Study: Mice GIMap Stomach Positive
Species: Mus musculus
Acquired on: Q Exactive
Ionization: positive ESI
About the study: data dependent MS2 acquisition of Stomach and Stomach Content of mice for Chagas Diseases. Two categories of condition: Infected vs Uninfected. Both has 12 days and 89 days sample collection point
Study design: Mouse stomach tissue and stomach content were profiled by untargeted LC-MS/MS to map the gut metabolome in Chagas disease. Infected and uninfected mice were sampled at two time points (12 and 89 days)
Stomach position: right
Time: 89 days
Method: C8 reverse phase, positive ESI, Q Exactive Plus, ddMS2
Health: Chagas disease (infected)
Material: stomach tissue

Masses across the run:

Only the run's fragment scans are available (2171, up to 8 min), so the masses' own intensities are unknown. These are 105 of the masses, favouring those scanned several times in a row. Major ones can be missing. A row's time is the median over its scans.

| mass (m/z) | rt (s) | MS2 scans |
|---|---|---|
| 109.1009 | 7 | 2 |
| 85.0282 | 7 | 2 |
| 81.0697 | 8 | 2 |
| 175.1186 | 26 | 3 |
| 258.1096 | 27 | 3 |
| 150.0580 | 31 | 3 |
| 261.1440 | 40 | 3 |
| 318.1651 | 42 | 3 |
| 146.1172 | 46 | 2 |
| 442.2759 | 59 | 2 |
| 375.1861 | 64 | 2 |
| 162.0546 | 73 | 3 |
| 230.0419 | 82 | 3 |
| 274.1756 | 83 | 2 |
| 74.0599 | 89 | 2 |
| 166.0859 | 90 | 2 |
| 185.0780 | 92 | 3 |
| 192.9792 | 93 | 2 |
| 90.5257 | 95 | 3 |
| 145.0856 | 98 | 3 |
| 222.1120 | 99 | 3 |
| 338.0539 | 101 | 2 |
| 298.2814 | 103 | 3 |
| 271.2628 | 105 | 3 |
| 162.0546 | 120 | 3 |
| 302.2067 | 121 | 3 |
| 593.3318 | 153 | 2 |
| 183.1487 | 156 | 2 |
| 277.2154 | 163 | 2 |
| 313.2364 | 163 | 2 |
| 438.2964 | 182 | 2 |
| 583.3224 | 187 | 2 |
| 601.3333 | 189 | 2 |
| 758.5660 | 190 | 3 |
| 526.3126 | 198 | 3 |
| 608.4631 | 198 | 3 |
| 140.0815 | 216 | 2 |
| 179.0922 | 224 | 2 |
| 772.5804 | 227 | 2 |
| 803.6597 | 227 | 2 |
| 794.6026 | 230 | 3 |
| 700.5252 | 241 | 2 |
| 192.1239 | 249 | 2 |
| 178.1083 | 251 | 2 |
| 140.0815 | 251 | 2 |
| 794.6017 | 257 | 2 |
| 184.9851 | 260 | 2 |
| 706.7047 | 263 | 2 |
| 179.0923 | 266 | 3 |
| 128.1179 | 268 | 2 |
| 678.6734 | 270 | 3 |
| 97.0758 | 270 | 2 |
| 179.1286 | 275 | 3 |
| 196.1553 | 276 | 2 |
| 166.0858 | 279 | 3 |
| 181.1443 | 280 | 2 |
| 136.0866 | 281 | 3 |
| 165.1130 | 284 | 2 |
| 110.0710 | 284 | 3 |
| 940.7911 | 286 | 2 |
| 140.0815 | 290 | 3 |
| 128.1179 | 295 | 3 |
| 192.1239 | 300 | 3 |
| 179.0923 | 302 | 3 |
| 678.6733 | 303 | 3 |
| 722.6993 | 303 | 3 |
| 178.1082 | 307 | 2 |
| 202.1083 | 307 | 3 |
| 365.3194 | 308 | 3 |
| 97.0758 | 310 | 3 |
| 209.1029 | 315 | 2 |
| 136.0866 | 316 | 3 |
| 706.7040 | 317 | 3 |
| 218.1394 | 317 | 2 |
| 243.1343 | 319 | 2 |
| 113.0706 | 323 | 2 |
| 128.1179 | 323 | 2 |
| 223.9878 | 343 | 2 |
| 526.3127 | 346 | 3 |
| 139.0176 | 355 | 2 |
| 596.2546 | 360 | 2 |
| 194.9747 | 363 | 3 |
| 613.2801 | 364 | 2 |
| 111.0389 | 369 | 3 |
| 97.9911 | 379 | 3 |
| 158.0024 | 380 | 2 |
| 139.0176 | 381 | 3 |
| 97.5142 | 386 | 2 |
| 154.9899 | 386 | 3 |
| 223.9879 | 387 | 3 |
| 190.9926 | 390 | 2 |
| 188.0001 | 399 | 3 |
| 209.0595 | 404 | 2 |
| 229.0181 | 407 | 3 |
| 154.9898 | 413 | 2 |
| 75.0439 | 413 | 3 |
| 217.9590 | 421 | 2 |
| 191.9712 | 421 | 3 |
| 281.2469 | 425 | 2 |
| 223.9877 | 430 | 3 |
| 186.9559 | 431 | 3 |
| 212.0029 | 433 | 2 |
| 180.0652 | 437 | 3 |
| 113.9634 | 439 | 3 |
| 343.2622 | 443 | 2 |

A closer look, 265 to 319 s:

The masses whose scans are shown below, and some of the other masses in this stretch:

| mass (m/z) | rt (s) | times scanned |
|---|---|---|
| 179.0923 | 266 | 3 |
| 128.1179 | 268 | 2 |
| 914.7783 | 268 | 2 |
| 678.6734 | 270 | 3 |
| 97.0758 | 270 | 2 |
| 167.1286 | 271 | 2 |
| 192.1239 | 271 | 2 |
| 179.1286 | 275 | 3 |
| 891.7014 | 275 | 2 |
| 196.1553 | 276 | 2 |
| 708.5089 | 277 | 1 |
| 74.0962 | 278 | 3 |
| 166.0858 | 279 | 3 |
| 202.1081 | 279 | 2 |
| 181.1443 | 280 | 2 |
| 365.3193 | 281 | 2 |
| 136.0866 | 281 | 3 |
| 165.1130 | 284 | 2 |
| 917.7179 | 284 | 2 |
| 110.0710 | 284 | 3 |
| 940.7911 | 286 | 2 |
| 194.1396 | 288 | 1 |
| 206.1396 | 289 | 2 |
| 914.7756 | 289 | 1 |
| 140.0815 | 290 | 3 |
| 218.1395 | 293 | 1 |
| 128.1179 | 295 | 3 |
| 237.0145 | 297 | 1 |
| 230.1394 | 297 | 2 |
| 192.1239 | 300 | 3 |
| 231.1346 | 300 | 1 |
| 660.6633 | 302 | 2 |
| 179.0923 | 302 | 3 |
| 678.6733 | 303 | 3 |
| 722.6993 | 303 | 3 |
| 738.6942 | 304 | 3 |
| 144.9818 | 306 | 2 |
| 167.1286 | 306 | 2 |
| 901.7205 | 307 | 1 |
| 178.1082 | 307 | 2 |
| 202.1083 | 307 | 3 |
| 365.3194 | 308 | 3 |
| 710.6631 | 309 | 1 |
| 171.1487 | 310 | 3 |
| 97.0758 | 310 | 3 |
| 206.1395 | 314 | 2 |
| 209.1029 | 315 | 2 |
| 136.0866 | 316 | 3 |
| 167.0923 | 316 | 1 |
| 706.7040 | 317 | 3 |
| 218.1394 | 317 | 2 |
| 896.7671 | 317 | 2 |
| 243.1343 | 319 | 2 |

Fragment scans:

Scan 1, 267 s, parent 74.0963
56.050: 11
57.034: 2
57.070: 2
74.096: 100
Ion formula probably C4H12N+. Possibly formed in the source.

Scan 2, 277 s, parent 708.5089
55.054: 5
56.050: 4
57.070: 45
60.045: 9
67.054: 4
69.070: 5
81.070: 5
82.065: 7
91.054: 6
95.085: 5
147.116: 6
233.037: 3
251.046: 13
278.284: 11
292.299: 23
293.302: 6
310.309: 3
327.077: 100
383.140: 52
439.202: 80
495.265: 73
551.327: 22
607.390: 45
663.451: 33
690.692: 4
Precursor loses C2H7N to 663.451. Small ions: 147.116 C11H15+, 95.085 C7H11+, 91.054 C7H7+, 82.065 C5H8N+, 81.070 C6H9+, 60.045 C2H6NO+, 57.070 C4H9+, 55.054 C4H7+. Formula: undetermined. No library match.

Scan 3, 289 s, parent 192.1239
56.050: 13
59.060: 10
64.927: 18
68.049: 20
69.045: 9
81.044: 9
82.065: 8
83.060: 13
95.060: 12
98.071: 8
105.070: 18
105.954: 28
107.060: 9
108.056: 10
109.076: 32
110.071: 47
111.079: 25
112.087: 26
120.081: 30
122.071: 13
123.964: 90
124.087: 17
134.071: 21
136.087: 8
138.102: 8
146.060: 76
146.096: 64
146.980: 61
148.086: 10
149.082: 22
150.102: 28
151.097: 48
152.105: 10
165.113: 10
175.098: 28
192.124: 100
Ion formula probably C9H14N5+. (p = 0.57).
Peak formulas, by exact mass: 56.050: C3H6N+; 59.060: C2H7N2+; 68.049: C4H6N+; 69.045: C3H5N2+; 81.044: C4H5N2+; 82.065: C5H8N+; 83.060: C4H7N2+; 95.060: C5H7N2+; 98.071: C4H8N3+; 107.060: C6H7N2+; 108.056: C5H6N3+; 109.076: C6H9N2+; 110.071: C5H8N3+; 112.087: C5H10N3+; 122.071: C6H8N3+; 124.087: C6H10N3+; 134.071: C7H8N3+; 136.087: C7H10N3+; 138.102: C7H12N3+; 148.086: C8H10N3+; 149.082: C7H9N4+; 150.102: C8H12N3+; 151.097: C7H11N4+; 152.105: C7H12N4+•; 165.113: C8H13N4+; 175.098: C9H11N4+; 192.124: precursor

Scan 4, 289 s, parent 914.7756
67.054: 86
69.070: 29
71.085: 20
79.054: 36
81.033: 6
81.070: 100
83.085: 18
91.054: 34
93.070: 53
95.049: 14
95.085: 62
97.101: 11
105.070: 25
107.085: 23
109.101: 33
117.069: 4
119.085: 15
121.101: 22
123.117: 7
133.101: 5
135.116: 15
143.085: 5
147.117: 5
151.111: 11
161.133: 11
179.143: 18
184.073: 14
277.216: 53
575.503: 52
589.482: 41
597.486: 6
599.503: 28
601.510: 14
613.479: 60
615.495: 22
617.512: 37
Ion formula probably C57H104NO7+. (p = 0.58).
Peak formulas, by exact mass: 67.054: C5H7+; 69.070: C5H9+; 71.085: C5H11+; 79.054: C6H7+; 81.033: C5H5O+; 81.070: C6H9+; 83.085: C6H11+; 91.054: C7H7+; 93.070: C7H9+; 95.049: C6H7O+; 95.085: C7H11+; 97.101: C7H13+; 105.070: C8H9+; 107.085: C8H11+; 109.101: C8H13+; 117.069: C9H9+; 119.085: C9H11+; 121.101: C9H13+; 123.117: C9H15+; 133.101: C10H13+; 135.116: C10H15+; 143.085: C11H11+; 147.117: C11H15+; 151.111: C10H15O+; 161.133: C12H17+; 179.143: C12H19O+; 277.216: C18H29O2+; 575.503: C37H67O4+; 589.482: C37H65O5+; 597.486: C39H65O4+; 599.503: C39H67O4+; 617.512: C39H69O5+

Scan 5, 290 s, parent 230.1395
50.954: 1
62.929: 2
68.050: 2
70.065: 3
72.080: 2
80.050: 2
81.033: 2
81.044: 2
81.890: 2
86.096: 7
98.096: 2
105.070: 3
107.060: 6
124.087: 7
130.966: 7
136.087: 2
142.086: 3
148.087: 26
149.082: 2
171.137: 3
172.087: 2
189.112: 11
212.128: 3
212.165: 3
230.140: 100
Ion formula probably C12H16N5+. A better scan would help confirm this. (p = 0.78).
Peak formulas, by exact mass: 68.050: C4H6N+; 70.065: C4H8N+; 72.080: C4H10N+; 80.050: C5H6N+; 81.044: C4H5N2+; 86.096: C5H12N+; 98.096: C6H12N+; 105.070: C8H9+; 107.060: C6H7N2+; 124.087: C6H10N3+; 136.087: C7H10N3+; 148.087: C8H10N3+; 149.082: C7H9N4+; 172.087: C10H10N3+; 189.112: C10H13N4+; 230.140: precursor

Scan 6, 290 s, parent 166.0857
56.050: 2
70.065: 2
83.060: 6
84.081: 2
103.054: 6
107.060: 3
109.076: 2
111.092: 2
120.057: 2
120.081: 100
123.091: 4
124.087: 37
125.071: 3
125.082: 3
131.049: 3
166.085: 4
Likely Phenylalanine, NC(Cc1ccccc1)C(=O)O (C9H11NO2, [M+H]+). (p = 0.89). Likely class: Carboxylic acids and derivatives.
Chance of each structure for C9H11NO2 [M+H]+: 89% Phenylalanine, NC(Cc1ccccc1)C(=O)O; 11% not listed
Peak formulas, by exact mass: 103.054: C8H7+; 120.081: C8H10N+ phenylalanine immonium; 166.085: precursor

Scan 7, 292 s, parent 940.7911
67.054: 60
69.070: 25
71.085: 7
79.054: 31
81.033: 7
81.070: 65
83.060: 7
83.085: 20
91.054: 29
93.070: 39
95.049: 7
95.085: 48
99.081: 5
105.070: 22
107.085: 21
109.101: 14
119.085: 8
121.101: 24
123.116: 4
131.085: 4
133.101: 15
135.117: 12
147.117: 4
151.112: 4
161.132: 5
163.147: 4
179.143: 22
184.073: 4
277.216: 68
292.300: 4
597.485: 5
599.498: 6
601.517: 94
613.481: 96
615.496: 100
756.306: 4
Ion formula probably C59H106NO7+. (p = 0.55).
Peak formulas, by exact mass: 67.054: C5H7+; 69.070: C5H9+; 71.085: C5H11+; 79.054: C6H7+; 81.033: C5H5O+; 81.070: C6H9+; 83.085: C6H11+; 91.054: C7H7+; 93.070: C7H9+; 95.049: C6H7O+; 95.085: C7H11+; 99.081: C6H11O+; 105.070: C8H9+; 107.085: C8H11+; 109.101: C8H13+; 119.085: C9H11+; 121.101: C9H13+; 123.116: C9H15+; 133.101: C10H13+; 135.117: C10H15+; 161.132: C12H17+; 179.143: C12H19O+; 277.216: C18H29O2+; 292.300: C20H38N+; 597.485: C39H65O4+; 601.517: C39H69O4+; 613.481: C39H65O5+; 615.496: C39H67O5+

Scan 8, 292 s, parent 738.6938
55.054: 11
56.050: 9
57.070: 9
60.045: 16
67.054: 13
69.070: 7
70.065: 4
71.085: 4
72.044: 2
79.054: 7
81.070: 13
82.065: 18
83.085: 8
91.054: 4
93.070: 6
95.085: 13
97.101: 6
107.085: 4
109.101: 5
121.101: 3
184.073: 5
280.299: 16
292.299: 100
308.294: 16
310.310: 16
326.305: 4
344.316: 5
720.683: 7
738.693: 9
Tentatively the lipid Cer 46:1;O4 (C46H91NO5, [M+H]+). (p = 0.52).
Peak formulas, by exact mass: 55.054: C4H7+; 56.050: C3H6N+; 57.070: C4H9+; 60.045: C2H6NO+; 67.054: C5H7+; 69.070: C5H9+; 70.065: C4H8N+; 79.054: C6H7+; 81.070: C6H9+; 82.065: C5H8N+; 83.085: C6H11+; 93.070: C7H9+; 95.085: C7H11+; 97.101: C7H13+; 107.085: C8H11+; 109.101: C8H13+; 280.299: C19H38N+; 292.299: C20H38N+; 308.294: C20H38NO+; 310.310: C20H40NO+; 344.316: C20H42NO3+; 720.683: C46H90NO4+; 738.693: precursor

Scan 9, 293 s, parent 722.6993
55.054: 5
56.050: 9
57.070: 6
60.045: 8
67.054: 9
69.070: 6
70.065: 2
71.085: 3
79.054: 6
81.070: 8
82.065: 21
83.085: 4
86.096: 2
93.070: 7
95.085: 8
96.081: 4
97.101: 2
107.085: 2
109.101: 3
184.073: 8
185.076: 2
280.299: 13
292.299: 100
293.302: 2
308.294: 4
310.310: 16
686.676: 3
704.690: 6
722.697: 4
Likely formula C46H91NO4 ([M+H]+, ion C46H92NO4+). (p = 0.89).
Peak formulas, by exact mass: 55.054: C4H7+; 56.050: C3H6N+; 57.070: C4H9+; 60.045: C2H6NO+; 67.054: C5H7+; 69.070: C5H9+; 79.054: C6H7+; 81.070: C6H9+; 82.065: C5H8N+; 93.070: C7H9+; 95.085: C7H11+; 96.081: C6H10N+; 280.299: C19H38N+; 292.299: C20H38N+; 308.294: C20H38NO+; 310.310: C20H40NO+; 704.690: C46H90NO3+; 722.697: precursor

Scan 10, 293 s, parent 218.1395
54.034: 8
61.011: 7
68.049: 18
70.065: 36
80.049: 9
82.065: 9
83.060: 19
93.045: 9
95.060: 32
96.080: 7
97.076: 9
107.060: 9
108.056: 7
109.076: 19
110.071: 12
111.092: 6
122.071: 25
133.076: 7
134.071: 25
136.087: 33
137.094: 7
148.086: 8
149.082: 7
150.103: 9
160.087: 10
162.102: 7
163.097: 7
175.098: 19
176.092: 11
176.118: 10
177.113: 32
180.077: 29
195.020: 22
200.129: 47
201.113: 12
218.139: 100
The ion is C11H16N5+. A better scan would help confirm this. (p = 0.93).
Peak formulas, by exact mass: 54.034: C3H4N+; 68.049: C4H6N+; 70.065: C4H8N+; 80.049: C5H6N+; 82.065: C5H8N+; 83.060: C4H7N2+; 93.045: C5H5N2+; 95.060: C5H7N2+; 96.080: C6H10N+; 97.076: C5H9N2+; 107.060: C6H7N2+; 108.056: C5H6N3+; 109.076: C6H9N2+; 110.071: C5H8N3+; 111.092: C6H11N2+; 122.071: C6H8N3+; 133.076: C8H9N2+; 134.071: C7H8N3+; 136.087: C7H10N3+; 137.094: C7H11N3+•; 148.086: C8H10N3+; 149.082: C7H9N4+; 150.103: C8H12N3+; 160.087: C9H10N3+; 162.102: C9H12N3+; 163.097: C8H11N4+; 175.098: C9H11N4+; 176.092: C8H10N5+; 176.118: C10H14N3+; 201.113: C11H13N4+; 218.139: precursor

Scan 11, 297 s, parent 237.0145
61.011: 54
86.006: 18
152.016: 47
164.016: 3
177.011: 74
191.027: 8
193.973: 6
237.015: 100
Tentatively 2-(4,5-dihydro-1,3-thiazol-2-yl)-1,3-benzothiazol-6-ol, Oc1ccc2nc(C3=NCCS3)sc2c1 (C10H8N2OS2, [M+H]+). (p = 0.54). Likely class: Benzothiazoles.
Chance of each structure for C10H8N2OS2 [M+H]+: 54% 2-(4,5-dihydro-1,3-thiazol-2-yl)-1,3-benzothiazol-6-ol, Oc1ccc2nc(C3=NCCS3)sc2c1; 46% not listed
Peak formulas, by exact mass: 61.011: C2H5S+; 86.006: C3H4NS+; 152.016: C7H6NOS+; 177.011: C8H5N2OS+; 191.027: C9H7N2OS+; 237.015: precursor

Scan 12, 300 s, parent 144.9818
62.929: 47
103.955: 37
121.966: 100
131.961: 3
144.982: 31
Likely inorganic or metal-containing ion. (p = 0.80)

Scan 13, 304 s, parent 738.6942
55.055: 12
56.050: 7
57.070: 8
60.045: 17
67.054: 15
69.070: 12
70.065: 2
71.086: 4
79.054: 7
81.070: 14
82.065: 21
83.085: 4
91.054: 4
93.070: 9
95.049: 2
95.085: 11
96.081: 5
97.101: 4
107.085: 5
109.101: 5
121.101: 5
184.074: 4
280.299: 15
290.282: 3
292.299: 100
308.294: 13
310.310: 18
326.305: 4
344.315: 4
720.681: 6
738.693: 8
Ion formula probably C46H92NO5+. (p = 0.71).
Peak formulas, by exact mass: 55.055: C4H7+; 56.050: C3H6N+; 57.070: C4H9+; 60.045: C2H6NO+; 67.054: C5H7+; 69.070: C5H9+; 71.086: C5H11+; 79.054: C6H7+; 81.070: C6H9+; 82.065: C5H8N+; 83.085: C6H11+; 93.070: C7H9+; 95.085: C7H11+; 96.081: C6H10N+; 97.101: C7H13+; 107.085: C8H11+; 109.101: C8H13+; 121.101: C9H13+; 280.299: C19H38N+; 292.299: C20H38N+; 308.294: C20H38NO+; 310.310: C20H40NO+; 738.693: precursor

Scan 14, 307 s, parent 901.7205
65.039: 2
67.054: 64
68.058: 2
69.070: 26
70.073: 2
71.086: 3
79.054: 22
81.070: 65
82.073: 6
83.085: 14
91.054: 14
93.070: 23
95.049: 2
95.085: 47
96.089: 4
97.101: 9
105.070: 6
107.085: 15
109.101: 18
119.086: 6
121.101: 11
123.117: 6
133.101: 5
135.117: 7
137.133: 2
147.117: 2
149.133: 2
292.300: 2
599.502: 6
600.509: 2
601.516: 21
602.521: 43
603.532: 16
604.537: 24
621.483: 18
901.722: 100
Ion formula probably C57H98NaO6+.
Peak formulas, by exact mass: 67.054: C5H7+; 69.070: C5H9+; 79.054: C6H7+; 81.070: C6H9+; 83.085: C6H11+; 91.054: C7H7+; 93.070: C7H9+; 95.085: C7H11+; 97.101: C7H13+; 105.070: C8H9+; 107.085: C8H11+; 109.101: C8H13+; 119.086: C9H11+; 121.101: C9H13+; 123.117: C9H15+; 133.101: C10H13+; 135.117: C10H15+; 599.502: C39H67O4+; 621.483: C39H66NaO4+; 901.722: precursor

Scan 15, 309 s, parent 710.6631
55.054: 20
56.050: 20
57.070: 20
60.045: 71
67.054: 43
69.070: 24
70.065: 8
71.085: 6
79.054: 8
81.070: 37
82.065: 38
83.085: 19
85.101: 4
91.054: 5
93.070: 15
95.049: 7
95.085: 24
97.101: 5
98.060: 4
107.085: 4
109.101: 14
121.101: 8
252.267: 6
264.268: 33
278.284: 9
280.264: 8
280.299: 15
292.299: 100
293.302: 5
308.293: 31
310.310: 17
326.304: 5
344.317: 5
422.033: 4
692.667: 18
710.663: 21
Tentatively the lipid Cer 44:1;O4 (C44H87NO5, [M+H]+). (p = 0.70).
Peak formulas, by exact mass: 55.054: C4H7+; 56.050: C3H6N+; 57.070: C4H9+; 60.045: C2H6NO+; 67.054: C5H7+; 69.070: C5H9+; 70.065: C4H8N+; 71.085: C5H11+; 79.054: C6H7+; 81.070: C6H9+; 82.065: C5H8N+; 83.085: C6H11+; 91.054: C7H7+; 93.070: C7H9+; 95.049: C6H7O+; 95.085: C7H11+; 97.101: C7H13+; 98.060: C5H8NO+; 107.085: C8H11+; 109.101: C8H13+; 121.101: C9H13+; 264.268: C18H34N+; 278.284: C19H36N+; 280.299: C19H38N+; 292.299: C20H38N+; 310.310: C20H40NO+; 326.304: C20H40NO2+; 710.663: precursor

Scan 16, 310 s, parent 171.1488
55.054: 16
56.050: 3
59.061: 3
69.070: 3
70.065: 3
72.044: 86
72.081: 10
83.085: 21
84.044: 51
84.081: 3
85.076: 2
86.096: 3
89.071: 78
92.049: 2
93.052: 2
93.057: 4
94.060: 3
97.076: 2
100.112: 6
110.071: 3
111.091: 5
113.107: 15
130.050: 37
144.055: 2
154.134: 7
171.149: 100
Likely formula C9H18N2O ([M+H]+, ion C9H19N2O+). (p = 0.80).
Peak formulas, by exact mass: 55.054: C4H7+; 72.044: C3H6NO+; 72.081: C4H10N+; 83.085: C6H11+; 84.044: C4H6NO+; 89.071: C3H9N2O+; 100.112: C6H14N+; 111.091: C6H11N2+; 113.107: C6H13N2+; 171.149: precursor

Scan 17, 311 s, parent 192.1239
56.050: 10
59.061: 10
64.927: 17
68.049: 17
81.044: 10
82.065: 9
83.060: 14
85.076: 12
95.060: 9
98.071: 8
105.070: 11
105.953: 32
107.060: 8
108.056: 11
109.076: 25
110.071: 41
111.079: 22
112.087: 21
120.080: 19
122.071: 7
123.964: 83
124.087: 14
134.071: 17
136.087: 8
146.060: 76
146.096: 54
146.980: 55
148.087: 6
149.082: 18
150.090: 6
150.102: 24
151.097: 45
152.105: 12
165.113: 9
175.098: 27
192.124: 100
Ion formula probably C9H14N5+. (p = 0.57).
Peak formulas, by exact mass: 56.050: C3H6N+; 59.061: C2H7N2+; 68.049: C4H6N+; 81.044: C4H5N2+; 82.065: C5H8N+; 83.060: C4H7N2+; 85.076: C4H9N2+; 95.060: C5H7N2+; 98.071: C4H8N3+; 107.060: C6H7N2+; 108.056: C5H6N3+; 109.076: C6H9N2+; 110.071: C5H8N3+; 112.087: C5H10N3+; 122.071: C6H8N3+; 124.087: C6H10N3+; 134.071: C7H8N3+; 136.087: C7H10N3+; 148.087: C8H10N3+; 149.082: C7H9N4+; 150.102: C8H12N3+; 151.097: C7H11N4+; 152.105: C7H12N4+•; 165.113: C8H13N4+; 175.098: C9H11N4+; 192.124: precursor

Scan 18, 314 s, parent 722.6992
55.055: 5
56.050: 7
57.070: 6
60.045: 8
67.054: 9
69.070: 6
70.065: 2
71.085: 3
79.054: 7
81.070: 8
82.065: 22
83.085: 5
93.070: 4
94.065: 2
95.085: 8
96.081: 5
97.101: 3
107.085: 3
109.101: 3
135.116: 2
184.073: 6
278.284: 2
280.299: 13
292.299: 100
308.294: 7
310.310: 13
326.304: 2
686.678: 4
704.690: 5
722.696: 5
Likely formula C46H91NO4 ([M+H]+, ion C46H92NO4+). (p = 0.89).
Peak formulas, by exact mass: 55.055: C4H7+; 56.050: C3H6N+; 57.070: C4H9+; 60.045: C2H6NO+; 67.054: C5H7+; 69.070: C5H9+; 79.054: C6H7+; 81.070: C6H9+; 82.065: C5H8N+; 83.085: C6H11+; 93.070: C7H9+; 95.085: C7H11+; 96.081: C6H10N+; 280.299: C19H38N+; 292.299: C20H38N+; 308.294: C20H38NO+; 310.310: C20H40NO+; 704.690: C46H90NO3+; 722.696: precursor

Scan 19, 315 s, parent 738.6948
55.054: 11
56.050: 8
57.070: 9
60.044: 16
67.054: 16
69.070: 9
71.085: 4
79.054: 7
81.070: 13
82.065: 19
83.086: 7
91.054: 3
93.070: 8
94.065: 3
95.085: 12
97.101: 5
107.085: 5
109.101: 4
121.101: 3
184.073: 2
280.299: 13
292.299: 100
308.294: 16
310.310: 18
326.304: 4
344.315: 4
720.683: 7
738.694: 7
Tentatively the lipid Cer 46:1;O4 (C46H91NO5, [M+H]+). (p = 0.62).
Peak formulas, by exact mass: 55.054: C4H7+; 56.050: C3H6N+; 57.070: C4H9+; 60.044: C2H6NO+; 67.054: C5H7+; 69.070: C5H9+; 71.085: C5H11+; 79.054: C6H7+; 81.070: C6H9+; 82.065: C5H8N+; 83.086: C6H11+; 93.070: C7H9+; 95.085: C7H11+; 97.101: C7H13+; 107.085: C8H11+; 109.101: C8H13+; 280.299: C19H38N+; 292.299: C20H38N+; 308.294: C20H38NO+; 310.310: C20H40NO+; 326.304: C20H40NO2+; 344.315: C20H42NO3+; 720.683: C46H90NO4+; 738.694: precursor

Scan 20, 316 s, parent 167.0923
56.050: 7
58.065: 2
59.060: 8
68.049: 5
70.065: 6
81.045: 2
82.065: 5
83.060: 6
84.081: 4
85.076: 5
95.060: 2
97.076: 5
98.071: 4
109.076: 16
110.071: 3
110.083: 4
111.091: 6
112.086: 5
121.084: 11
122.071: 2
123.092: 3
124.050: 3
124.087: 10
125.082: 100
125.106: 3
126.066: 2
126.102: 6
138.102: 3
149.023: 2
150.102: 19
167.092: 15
Likely formula C7H10N4O ([M+H]+, ion C7H11N4O+). (p = 0.89).
Chance of each structure for C7H10N4O [M+H]+: 9% CC(=O)Nc1nc(C)nc(C)n1 (in silico); 5% CC(=O)Nc1nnc(C)c(C)n1 (in silico); 4% N-(4-amino-2-methylpyrimidin-5-yl)acetamide, CC(=O)Nc1cnc(C)nc1N; 82% not listed
Peak formulas, by exact mass: 56.050: C3H6N+; 59.060: C2H7N2+; 68.049: C4H6N+; 70.065: C4H8N+; 82.065: C5H8N+; 83.060: C4H7N2+; 84.081: C5H10N+; 85.076: C4H9N2+; 97.076: C5H9N2+; 98.071: C4H8N3+; 109.076: C6H9N2+; 111.091: C6H11N2+; 112.086: C5H10N3+; 124.087: C6H10N3+; 125.082: C5H9N4+; 167.092: precursor

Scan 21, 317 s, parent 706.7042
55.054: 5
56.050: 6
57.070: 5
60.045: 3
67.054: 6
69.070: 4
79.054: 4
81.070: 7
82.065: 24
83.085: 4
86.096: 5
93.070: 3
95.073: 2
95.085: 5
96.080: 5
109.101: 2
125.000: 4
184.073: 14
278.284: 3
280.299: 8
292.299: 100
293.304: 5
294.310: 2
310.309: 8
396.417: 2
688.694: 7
Tentatively the lipid Cer 46:1;O2 (C46H91NO3, [M+H]+). (p = 0.61).
Peak formulas, by exact mass: 55.054: C4H7+; 56.050: C3H6N+; 57.070: C4H9+; 67.054: C5H7+; 69.070: C5H9+; 79.054: C6H7+; 81.070: C6H9+; 82.065: C5H8N+; 83.085: C6H11+; 86.096: C5H12N+; 95.085: C7H11+; 96.080: C6H10N+; 280.299: C19H38N+; 292.299: C20H38N+; 310.309: C20H40NO+; 688.694: C46H90NO2+

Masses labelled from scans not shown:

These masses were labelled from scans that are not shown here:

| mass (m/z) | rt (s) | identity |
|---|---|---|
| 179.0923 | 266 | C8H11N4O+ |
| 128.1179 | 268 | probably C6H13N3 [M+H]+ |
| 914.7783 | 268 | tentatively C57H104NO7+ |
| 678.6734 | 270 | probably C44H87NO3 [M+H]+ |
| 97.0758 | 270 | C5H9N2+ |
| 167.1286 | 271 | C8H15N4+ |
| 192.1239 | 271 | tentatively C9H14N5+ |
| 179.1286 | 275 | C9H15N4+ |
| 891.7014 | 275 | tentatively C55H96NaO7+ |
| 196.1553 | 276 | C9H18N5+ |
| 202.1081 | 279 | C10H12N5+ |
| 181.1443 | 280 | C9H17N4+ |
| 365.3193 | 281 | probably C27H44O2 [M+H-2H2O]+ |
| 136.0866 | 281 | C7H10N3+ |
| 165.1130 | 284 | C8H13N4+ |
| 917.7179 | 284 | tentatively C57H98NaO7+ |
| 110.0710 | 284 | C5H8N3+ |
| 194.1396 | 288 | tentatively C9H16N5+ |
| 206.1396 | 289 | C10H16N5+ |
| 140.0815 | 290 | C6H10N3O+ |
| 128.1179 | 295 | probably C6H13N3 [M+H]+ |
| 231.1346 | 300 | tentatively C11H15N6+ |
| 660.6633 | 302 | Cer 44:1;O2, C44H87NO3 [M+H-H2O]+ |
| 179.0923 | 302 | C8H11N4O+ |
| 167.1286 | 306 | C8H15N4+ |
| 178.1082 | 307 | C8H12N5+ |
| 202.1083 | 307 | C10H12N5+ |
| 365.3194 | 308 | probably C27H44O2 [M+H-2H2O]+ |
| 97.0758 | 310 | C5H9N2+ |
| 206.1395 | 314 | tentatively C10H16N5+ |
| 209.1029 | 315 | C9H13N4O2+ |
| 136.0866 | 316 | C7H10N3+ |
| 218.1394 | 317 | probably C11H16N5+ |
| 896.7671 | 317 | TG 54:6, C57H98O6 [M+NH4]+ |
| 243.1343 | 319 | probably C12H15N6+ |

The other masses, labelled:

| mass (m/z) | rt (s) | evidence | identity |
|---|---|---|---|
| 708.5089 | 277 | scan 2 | not assigned |
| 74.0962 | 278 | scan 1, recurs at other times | tentatively C4H12N+ (perhaps background, or a peak's tail) |
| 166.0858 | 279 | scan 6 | likely Phenylalanine, C9H11NO2 [M+H]+ |
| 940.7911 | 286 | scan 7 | tentatively C59H106NO7+ |
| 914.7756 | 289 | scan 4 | tentatively C57H104NO7+ |
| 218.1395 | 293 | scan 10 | probably C11H16N5+ |
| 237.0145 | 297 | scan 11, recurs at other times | tentatively 2-(4,5-dihydro-1,3-thiazol-2-yl)-1,3-benzothiazol-6-ol, C10H8N2OS2 [M+H]+ (perhaps background, or a peak's tail) |
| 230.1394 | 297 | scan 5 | tentatively C12H16N5+ |
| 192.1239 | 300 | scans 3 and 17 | tentatively C9H14N5+ |
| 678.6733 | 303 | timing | probably [M+H]+ of the molecule that gives 660.6633 (Cer 44:1;O2) |
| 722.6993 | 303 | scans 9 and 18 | probably C46H91NO4 [M+H]+ |
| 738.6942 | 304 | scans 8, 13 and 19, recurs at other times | tentatively Cer 46:1;O4, C46H91NO5 [M+H]+ (perhaps background, or a peak's tail) |
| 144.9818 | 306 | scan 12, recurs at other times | probably an inorganic or metal-containing ion (perhaps background, or a peak's tail) |
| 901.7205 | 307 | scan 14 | tentatively C57H98NaO6+ |
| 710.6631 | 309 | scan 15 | tentatively Cer 44:1;O4, C44H87NO5 [M+H]+ |
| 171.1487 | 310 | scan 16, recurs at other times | probably C9H18N2O [M+H]+ (perhaps background, or a peak's tail) |
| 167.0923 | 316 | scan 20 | probably C7H10N4O [M+H]+ |
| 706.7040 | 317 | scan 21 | tentatively Cer 46:1;O2, C46H91NO3 [M+H]+ |

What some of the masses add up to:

- At 302 s, 2 masses probably come from one molecule, Cer 44:1;O2 (C44H87NO3): 660.6633 [M+H-H2O]+ and 678.6733 [M+H]+.